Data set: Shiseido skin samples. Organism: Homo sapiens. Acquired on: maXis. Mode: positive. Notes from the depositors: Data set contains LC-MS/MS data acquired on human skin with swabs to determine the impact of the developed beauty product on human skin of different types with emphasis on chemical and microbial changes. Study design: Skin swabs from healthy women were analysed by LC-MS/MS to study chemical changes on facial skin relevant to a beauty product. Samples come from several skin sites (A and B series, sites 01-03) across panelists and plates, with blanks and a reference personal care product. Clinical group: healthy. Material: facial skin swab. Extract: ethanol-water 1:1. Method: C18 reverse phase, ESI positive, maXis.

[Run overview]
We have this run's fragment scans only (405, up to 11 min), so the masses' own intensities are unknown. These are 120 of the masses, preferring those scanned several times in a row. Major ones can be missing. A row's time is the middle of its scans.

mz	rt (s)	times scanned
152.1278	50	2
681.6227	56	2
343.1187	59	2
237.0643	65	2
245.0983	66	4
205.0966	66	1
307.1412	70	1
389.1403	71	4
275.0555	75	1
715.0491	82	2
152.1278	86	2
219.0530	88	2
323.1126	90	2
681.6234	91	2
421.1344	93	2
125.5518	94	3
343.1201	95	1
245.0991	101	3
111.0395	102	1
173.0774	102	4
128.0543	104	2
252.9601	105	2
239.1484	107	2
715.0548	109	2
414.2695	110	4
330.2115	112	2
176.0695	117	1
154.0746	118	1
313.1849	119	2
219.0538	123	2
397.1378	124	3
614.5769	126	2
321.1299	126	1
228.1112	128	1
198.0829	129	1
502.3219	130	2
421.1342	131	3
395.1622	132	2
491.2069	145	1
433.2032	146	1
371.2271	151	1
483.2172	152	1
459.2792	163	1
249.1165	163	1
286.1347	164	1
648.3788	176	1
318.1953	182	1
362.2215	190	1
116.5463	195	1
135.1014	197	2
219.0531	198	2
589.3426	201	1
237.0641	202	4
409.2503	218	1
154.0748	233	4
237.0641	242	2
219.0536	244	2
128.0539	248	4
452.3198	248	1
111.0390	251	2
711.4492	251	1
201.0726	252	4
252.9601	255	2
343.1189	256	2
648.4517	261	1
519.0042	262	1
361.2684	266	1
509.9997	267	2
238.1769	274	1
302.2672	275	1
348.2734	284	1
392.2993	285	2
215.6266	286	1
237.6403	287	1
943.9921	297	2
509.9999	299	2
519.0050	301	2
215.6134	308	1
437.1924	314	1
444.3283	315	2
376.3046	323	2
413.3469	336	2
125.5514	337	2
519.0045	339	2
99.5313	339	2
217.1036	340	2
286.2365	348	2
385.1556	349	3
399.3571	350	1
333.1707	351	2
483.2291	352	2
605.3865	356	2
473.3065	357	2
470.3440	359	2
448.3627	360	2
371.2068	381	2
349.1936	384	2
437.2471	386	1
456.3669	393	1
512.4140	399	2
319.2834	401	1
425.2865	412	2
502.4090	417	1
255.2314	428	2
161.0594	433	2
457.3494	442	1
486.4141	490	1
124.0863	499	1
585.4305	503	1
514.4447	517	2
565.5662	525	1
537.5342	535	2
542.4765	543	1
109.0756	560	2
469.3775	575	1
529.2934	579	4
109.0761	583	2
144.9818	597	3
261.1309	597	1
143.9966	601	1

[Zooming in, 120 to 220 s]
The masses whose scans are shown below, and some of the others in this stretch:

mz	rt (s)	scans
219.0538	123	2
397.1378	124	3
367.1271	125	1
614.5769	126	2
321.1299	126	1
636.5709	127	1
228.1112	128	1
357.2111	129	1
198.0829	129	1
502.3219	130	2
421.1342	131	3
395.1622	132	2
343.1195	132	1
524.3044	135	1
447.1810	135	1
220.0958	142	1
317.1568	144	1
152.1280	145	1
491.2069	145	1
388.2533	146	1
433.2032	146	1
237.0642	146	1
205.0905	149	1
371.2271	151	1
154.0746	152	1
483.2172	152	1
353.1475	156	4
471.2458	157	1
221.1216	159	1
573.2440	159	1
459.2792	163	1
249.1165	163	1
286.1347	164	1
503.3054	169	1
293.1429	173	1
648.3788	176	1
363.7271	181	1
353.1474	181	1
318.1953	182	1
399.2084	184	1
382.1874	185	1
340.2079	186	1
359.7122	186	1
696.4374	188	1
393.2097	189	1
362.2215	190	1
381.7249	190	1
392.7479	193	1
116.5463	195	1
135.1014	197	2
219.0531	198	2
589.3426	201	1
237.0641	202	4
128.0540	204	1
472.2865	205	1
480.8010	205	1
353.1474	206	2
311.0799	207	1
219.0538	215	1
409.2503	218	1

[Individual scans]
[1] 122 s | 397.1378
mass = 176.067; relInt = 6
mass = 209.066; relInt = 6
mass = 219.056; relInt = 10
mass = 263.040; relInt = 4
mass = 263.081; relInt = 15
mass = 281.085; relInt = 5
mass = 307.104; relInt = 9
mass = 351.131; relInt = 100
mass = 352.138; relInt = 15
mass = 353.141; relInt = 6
Losses from the precursor: CH2O2 to 351.131. Ranked ion formulas (unconfirmed): C13H25N4O8S+ 0.10. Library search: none.

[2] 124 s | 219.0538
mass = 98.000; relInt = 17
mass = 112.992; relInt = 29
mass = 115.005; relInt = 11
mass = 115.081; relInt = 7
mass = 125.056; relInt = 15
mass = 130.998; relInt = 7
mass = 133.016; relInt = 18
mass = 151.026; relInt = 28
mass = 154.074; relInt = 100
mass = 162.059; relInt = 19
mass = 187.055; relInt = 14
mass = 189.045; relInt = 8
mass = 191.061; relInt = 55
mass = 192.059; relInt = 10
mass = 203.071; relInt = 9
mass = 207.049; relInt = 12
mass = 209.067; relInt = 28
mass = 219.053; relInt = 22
Reads as calcium adduct ion (CaC7H15O5+). This scan alone may not settle the call.

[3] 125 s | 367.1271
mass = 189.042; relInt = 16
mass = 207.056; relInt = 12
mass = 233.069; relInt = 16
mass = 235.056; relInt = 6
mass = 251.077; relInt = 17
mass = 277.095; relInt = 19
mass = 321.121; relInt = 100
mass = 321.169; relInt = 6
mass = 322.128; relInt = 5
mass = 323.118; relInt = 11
Losses from the precursor: CH2O2 to 321.121. Ranked ion formulas (unconfirmed): C18H18F3N2O3+ 0.19. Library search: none.

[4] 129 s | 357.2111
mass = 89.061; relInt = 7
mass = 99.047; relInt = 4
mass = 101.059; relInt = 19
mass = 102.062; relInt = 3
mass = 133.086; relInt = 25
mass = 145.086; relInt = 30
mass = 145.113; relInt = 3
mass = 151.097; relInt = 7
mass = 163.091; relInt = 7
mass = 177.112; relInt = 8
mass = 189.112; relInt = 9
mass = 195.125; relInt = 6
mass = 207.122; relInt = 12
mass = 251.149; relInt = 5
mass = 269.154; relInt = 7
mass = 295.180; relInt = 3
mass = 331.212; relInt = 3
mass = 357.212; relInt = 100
C15H33O9+; most likely C15H32O9 as [M+H]+. No structure assigned.
Chance of each structure for C15H32O9 [M+H]+:
- 1,3-bis[2-[2-(2-hydroxyethoxy)ethoxy]ethoxy]propan-2-ol, OCCOCCOCCOCC(O)COCCOCCOCCO 8%
- OCCOCCOCC(COCCOCCO)OCCOCCO 8%
- OCCOCCOCCOCCOCCOCCOCC(O)CO 4%
- something else 80%
Peak assignments:
- 89.061: C4H9O2+
- 101.059: C5H9O2+
- 133.086: C6H13O3+
- 145.086: C7H13O3+
- 151.097: C6H15O4+
- 177.112: C8H17O4+
- 189.112: C9H17O4+
- 195.125: C8H19O5+
- 207.122: C9H19O5+
- 251.149: C11H23O6+
- 357.212: C15H33O9+ (precursor)

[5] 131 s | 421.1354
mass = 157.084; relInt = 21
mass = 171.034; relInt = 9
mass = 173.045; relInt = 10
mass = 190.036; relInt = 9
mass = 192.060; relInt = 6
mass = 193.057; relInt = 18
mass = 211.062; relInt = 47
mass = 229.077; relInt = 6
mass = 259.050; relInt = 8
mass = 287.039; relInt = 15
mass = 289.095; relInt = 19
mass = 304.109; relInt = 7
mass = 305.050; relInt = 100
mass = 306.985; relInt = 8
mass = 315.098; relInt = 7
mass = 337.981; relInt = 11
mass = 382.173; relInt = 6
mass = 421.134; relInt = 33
Losses from the precursor: C5H8O4 to 289.095. Ranked ion formulas (unconfirmed): C18H21N4O8+ 0.10. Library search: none.

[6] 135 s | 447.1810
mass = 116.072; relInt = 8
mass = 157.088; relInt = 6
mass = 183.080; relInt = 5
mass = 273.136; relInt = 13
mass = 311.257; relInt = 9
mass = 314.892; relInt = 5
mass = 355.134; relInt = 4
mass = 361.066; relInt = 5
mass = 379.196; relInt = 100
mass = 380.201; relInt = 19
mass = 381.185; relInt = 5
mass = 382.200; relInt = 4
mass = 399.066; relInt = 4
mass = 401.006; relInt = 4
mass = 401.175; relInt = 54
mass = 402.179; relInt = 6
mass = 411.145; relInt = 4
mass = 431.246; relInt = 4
Losses from the precursor: CH2O2 to 401.175. Low-mass fragments fit 116.072 C5H10NO2+. Ranked ion formulas (unconfirmed): C27H28ClN2O2+ 0.15. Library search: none.

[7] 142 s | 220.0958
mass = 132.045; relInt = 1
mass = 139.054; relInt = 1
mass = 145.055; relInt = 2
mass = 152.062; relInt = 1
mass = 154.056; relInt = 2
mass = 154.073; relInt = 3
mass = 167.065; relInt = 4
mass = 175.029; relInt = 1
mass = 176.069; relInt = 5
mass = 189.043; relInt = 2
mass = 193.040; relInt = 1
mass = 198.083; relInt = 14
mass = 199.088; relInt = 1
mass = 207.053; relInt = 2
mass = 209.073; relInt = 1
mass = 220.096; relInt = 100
Tentative composition C12H14NO3+. This scan alone may not settle the call.

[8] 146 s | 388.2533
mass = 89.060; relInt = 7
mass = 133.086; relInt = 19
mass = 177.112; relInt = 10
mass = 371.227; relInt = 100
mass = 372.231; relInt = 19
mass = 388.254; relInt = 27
[M+NH4]+ of C16H34O9, probably Octaethylene glycol, OCCOCCOCCOCCOCCOCCOCCOCCO.
Chance of each structure for C16H34O9 [M+NH4]+:
- Octaethylene glycol, OCCOCCOCCOCCOCCOCCOCCOCCO 89%
- something else 11%
Peak assignments:
- 89.060: C4H9O2+ (*CCOCCO)
- 133.086: C6H13O3+ (*CCOCCOCCO)
- 177.112: C8H17O4+ (*CCOCCOCCOCCO)
- 371.227: C16H35O9+ (loss of NH3)
- 388.254: C16H38NO9+ (precursor)

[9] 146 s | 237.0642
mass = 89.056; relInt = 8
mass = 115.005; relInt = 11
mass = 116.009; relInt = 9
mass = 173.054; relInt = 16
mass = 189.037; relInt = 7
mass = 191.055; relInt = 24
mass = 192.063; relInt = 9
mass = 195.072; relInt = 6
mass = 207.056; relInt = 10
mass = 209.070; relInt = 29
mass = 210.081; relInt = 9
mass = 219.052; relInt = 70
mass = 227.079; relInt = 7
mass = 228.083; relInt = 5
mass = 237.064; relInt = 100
Tentative composition C14H9N2O2+. This scan alone may not settle the call.

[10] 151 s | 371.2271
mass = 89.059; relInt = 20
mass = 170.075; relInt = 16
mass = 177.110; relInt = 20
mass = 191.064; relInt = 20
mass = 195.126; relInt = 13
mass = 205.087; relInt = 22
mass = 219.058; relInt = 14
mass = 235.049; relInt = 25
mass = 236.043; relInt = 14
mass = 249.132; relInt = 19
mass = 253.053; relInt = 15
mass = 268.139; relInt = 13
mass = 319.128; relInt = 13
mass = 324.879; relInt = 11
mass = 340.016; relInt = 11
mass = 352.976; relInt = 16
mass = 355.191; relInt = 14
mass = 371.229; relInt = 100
Elutes with scan 8, and the two masses fit one molecule, C16H34O9, as [M+NH4]+ there and [M+H]+ here. So this ion is probably C16H35O9+.

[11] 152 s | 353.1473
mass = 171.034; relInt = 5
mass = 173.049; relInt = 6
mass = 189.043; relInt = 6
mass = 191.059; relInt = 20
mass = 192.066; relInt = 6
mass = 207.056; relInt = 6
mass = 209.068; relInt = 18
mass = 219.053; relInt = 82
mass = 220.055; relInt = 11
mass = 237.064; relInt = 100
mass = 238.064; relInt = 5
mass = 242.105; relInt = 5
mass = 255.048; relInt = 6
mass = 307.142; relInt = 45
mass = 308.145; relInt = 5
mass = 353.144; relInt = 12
Tentative composition C20H21N2O4+.
Peak assignments:
- 192.066: C10H10NO3+
- 207.056: C13H7N2O+
- 237.064: C14H9N2O2+
- 307.142: C19H19N2O2+ (loss of CH2O2)

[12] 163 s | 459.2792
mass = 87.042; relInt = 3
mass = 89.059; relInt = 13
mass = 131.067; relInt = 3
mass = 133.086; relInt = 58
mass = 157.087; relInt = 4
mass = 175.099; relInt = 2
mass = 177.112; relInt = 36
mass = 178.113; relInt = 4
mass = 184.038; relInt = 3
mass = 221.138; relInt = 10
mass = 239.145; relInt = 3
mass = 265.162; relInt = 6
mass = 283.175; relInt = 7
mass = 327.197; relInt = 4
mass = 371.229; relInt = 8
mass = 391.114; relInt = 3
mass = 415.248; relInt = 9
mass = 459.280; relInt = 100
Level 3: C20H42O11 | [M+H]+ | decaethylene glycol or isomer | OCCOCCOCCOCCOCCOCCOCCOCCOCCOCCO.
Peak assignments:
- 87.042: C4H7O2+
- 89.059: C4H9O2+
- 133.086: C6H13O3+
- 177.112: C8H17O4+
- 221.138: C10H21O5+
- 239.145: C17H19O+
- 265.162: C12H25O6+
- 283.175: C12H27O7+
- 371.229: C16H35O9+ (loss of C4H8O2)
- 459.280: C20H43O11+ (precursor)

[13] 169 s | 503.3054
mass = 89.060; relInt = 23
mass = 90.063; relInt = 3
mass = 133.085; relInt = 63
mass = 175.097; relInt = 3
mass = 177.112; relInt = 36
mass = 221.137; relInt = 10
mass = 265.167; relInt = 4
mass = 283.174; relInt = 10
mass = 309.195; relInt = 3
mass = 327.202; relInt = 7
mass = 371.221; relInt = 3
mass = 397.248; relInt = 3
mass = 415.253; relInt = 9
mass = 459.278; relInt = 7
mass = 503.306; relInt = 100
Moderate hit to undecaethylene glycol, OCCOCCOCCOCCOCCOCCOCCOCCOCCOCCOCCO; C22H46O12 as [M+H]+. The formula is firmer than the structure.
Peak assignments:
- 89.060: C4H9O2+
- 133.085: C6H13O3+
- 175.097: C8H15O4+
- 177.112: C8H17O4+
- 221.137: C10H21O5+
- 265.167: C12H25O6+
- 283.174: C12H27O7+
- 327.202: C14H31O8+
- 503.306: C22H47O12+ (precursor)

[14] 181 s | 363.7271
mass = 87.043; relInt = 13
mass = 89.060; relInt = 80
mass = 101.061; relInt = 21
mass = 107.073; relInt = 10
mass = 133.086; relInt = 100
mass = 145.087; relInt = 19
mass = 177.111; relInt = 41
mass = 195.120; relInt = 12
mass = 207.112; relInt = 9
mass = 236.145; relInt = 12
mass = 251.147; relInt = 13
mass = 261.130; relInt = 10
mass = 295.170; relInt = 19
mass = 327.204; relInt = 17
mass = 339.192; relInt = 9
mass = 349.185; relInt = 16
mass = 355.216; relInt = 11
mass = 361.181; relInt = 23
Low-mass fragments fit 89.060 C4H9O2+, 87.043 C4H7O2+. Formula: undetermined. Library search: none.

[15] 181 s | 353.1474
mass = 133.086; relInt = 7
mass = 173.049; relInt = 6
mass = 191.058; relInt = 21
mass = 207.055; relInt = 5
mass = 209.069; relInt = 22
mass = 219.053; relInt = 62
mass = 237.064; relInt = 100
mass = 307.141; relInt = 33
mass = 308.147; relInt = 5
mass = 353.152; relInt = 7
Tentative composition C20H21N2O4+. This scan alone may not settle the call.
Peak assignments:
- 207.055: C13H7N2O+
- 237.064: C14H9N2O2+
- 307.141: C19H19N2O2+ (loss of CH2O2)
- 353.152: C20H21N2O4+ (precursor)

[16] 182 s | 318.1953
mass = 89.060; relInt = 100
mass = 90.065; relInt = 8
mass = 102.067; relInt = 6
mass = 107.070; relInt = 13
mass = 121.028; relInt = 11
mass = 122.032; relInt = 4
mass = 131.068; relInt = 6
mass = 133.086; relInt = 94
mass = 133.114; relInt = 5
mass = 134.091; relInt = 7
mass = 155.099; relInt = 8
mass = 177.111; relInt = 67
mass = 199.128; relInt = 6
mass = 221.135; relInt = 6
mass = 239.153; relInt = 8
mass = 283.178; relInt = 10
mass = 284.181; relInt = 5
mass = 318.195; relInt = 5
Low-mass fragments fit 107.070 C4H11O3+, 89.060 C4H9O2+. Formula: undetermined. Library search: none.

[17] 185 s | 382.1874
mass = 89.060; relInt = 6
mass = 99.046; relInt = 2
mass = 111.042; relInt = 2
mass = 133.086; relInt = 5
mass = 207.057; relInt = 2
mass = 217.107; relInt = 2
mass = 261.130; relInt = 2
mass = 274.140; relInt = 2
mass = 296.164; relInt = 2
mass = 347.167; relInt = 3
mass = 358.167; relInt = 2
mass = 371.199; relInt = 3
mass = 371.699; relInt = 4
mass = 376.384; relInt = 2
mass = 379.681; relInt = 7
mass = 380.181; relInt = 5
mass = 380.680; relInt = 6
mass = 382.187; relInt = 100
Low-mass fragments fit 99.046 C5H7O2+, 89.060 C4H9O2+. Formula: undetermined. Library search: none.

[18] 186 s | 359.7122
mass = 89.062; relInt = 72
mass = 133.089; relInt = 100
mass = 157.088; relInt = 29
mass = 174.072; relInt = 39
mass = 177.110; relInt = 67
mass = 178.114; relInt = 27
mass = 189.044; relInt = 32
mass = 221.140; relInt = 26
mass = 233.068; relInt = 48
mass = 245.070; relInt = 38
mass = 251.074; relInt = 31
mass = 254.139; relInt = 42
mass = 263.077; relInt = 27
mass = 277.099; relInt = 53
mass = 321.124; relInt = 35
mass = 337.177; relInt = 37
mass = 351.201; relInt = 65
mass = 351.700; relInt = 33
Formula: undetermined. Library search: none.

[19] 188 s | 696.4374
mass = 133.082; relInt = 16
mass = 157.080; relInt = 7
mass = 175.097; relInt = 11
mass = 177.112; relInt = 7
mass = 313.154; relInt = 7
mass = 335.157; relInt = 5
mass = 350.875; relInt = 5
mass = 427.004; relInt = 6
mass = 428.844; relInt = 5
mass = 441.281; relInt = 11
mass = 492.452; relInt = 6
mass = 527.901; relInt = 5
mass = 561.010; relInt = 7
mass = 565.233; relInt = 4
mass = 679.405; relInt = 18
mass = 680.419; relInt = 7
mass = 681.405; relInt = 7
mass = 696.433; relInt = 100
Tentative composition C30H66NO16+. This scan alone may not settle the call.

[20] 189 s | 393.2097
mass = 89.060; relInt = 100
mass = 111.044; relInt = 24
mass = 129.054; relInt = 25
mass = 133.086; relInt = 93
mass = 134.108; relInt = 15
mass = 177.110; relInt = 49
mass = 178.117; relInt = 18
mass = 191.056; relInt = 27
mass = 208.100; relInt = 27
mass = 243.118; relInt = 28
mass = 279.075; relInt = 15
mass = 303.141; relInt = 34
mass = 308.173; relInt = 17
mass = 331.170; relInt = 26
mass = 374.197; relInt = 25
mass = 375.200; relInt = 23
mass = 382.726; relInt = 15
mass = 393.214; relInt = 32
Tentatively Octaethylene glycol, OCCOCCOCCOCCOCCOCCOCCOCCO or a related isomer (C16H34O9, [M+Na]+).
Chance of each structure for C16H34O9 [M+Na]+:
- Octaethylene glycol, OCCOCCOCCOCCOCCOCCOCCOCCO 34%
- something else 66%
Peak assignments:
- 89.060: C4H9O2+
- 111.044: C6H7O2+
- 133.086: C6H13O3+
- 177.110: C8H17O4+
- 191.056: C7H11O6+
- 243.118: C10H20NaO5+
- 331.170: C14H28NaO7+ (loss of C2H6O2)
- 375.200: C16H32NaO8+ (loss of H2O)
- 393.214: C16H34NaO9+ (precursor)

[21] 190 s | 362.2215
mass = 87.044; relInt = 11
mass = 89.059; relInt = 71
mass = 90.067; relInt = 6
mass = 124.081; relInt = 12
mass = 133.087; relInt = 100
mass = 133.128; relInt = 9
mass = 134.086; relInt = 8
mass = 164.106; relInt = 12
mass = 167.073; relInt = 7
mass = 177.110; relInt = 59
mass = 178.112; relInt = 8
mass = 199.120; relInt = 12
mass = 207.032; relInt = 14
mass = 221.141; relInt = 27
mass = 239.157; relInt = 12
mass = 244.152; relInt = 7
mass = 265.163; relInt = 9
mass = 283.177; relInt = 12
Low-mass fragments fit 89.059 C4H9O2+, 87.044 C4H7O2+. Formula: undetermined. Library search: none.

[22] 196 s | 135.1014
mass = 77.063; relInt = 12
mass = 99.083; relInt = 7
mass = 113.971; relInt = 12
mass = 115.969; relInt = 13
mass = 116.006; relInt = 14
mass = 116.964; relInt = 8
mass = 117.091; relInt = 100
Ion formula C6H15O3+; adduct and structure open.
Chance of each structure for C6H14O3 [M+H]+:
- 1,1'-oxydi-2-propanol, CC(O)COCC(C)O 8%
- 1-methoxy-3-methylbutane-2,3-diol, COCC(O)C(C)(C)O (in silico) 5%
- 3-methylpentane-1,2,4-triol, CC(O)C(C)C(O)CO 4%
- something else 83%
Peak assignments:
- 117.091: C6H13O2+ (loss of H2O)

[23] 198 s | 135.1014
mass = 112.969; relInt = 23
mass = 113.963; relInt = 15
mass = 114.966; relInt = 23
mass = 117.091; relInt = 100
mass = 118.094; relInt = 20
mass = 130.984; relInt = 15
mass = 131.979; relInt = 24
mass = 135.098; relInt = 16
Tentative composition C6H15O3+. This scan alone may not settle the call.

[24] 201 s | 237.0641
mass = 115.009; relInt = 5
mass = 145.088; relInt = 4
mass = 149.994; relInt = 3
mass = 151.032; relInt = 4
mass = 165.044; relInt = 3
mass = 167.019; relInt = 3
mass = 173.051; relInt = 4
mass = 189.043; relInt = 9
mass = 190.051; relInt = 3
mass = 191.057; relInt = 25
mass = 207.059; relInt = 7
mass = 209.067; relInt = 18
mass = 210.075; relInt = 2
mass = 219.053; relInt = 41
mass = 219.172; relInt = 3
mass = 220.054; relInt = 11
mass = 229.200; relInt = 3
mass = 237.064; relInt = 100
Likely metal adduct ion. This scan alone may not settle the call.

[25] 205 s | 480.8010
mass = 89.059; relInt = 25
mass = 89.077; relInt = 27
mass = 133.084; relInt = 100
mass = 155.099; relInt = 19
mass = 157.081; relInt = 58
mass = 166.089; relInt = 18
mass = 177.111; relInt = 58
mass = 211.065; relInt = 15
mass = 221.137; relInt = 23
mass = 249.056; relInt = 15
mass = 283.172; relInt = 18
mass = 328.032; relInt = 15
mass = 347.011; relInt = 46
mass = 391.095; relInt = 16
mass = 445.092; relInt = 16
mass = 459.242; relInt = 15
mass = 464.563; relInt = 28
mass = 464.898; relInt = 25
Low-mass fragments fit 89.059 C4H9O2+. Formula: undetermined. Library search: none.

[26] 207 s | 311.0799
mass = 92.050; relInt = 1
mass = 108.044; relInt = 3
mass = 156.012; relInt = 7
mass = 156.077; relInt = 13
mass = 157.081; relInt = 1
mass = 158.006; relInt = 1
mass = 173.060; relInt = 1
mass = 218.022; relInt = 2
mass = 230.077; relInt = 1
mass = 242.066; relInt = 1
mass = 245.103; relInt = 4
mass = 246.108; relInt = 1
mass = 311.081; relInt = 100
Sulfadimethoxine, C12H14N4O4S, [M+H]+, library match (level 2). SMILES COc1cc(NS(=O)(=O)c2ccc(N)cc2)nc(OC)n1.
Peak assignments:
- 108.044: C6H6NO+
- 156.012: C6H6NO2S+ (*S(=O)(=O)c1ccc(N)cc1)
- 156.077: C6H10N3O2+ (*Nc1cc(OC)nc(OC)n1)
- 245.103: C12H13N4O2+ (loss of H2O2S)
- 311.081: C12H15N4O4S+ (precursor)

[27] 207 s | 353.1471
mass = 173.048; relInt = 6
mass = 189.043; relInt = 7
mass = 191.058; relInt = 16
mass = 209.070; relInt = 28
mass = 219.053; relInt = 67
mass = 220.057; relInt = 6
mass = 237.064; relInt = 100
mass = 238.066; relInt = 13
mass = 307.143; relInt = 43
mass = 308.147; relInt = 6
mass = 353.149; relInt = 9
Tentative composition C20H21N2O4+. This scan alone may not settle the call.
Peak assignments:
- 209.070: C13H9N2O+
- 237.064: C14H9N2O2+
- 307.143: C19H19N2O2+ (loss of CH2O2)
- 353.149: C20H21N2O4+ (precursor)

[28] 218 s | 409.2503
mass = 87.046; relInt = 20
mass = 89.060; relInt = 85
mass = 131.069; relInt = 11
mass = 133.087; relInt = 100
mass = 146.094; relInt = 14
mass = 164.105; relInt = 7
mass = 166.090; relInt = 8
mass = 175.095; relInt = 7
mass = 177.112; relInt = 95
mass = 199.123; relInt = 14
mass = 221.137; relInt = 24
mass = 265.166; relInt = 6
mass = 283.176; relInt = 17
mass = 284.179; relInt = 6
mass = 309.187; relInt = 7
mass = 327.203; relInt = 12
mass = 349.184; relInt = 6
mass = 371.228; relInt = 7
Low-mass fragments fit 89.060 C4H9O2+, 87.046 C4H7O2+. Formula: undetermined. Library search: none.

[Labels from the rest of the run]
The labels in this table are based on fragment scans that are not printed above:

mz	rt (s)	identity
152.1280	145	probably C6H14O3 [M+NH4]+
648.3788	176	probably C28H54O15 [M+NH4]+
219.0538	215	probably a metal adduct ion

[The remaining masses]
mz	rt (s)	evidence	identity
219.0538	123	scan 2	probably a calcium adduct ion
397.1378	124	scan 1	not assigned
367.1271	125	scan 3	not assigned
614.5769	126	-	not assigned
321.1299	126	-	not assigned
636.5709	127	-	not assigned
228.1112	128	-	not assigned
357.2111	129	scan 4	probably C15H32O9 [M+H]+
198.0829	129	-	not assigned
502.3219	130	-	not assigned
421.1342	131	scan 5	not assigned
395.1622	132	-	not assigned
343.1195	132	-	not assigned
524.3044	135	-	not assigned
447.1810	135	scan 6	not assigned
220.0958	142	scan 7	tentatively C12H14NO3+
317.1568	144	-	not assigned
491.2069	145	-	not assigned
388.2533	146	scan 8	likely Octaethylene glycol, C16H34O9 [M+NH4]+, usually a lab contaminant
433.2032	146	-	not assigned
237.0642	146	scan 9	tentatively C14H9N2O2+
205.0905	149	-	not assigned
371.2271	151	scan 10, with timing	probably [M+H]+ of the molecule that gives 388.2533 (likely Octaethylene glycol), usually a lab contaminant
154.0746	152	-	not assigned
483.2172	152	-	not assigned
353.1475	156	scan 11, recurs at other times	tentatively C20H21N2O4+ (perhaps background, or a peak's tail)
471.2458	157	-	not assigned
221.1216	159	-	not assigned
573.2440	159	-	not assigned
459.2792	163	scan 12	tentatively decaethylene glycol or an isomer, C20H42O11 [M+H]+, usually a lab contaminant
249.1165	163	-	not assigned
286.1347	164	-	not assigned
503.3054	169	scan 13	tentatively undecaethylene glycol or an isomer, C22H46O12 [M+H]+, usually a lab contaminant
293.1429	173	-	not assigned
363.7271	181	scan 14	not assigned
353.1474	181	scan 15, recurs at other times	tentatively C20H21N2O4+ (perhaps background, or a peak's tail)
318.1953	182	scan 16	not assigned
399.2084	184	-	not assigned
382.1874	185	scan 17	not assigned
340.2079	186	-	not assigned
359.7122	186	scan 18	not assigned
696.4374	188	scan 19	tentatively C30H66NO16+
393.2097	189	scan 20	tentatively Octaethylene glycol or an isomer, C16H34O9 [M+Na]+, usually a lab contaminant
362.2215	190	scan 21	not assigned
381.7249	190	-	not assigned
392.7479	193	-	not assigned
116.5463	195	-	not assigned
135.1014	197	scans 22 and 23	C6H15O3+
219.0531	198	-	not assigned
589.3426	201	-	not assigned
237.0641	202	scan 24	probably a metal adduct ion
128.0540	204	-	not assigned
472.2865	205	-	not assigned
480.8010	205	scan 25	not assigned
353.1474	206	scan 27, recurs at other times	tentatively C20H21N2O4+ (perhaps background, or a peak's tail)
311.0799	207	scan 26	putatively Sulfadimethoxine, C12H14N4O4S [M+H]+, often an added standard
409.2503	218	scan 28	not assigned

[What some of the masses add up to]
- At 146 s, 2 masses probably come from one molecule, likely Octaethylene glycol (C16H34O9), usually a lab contaminant: 388.2533 [M+NH4]+ and 371.2271 [M+H]+.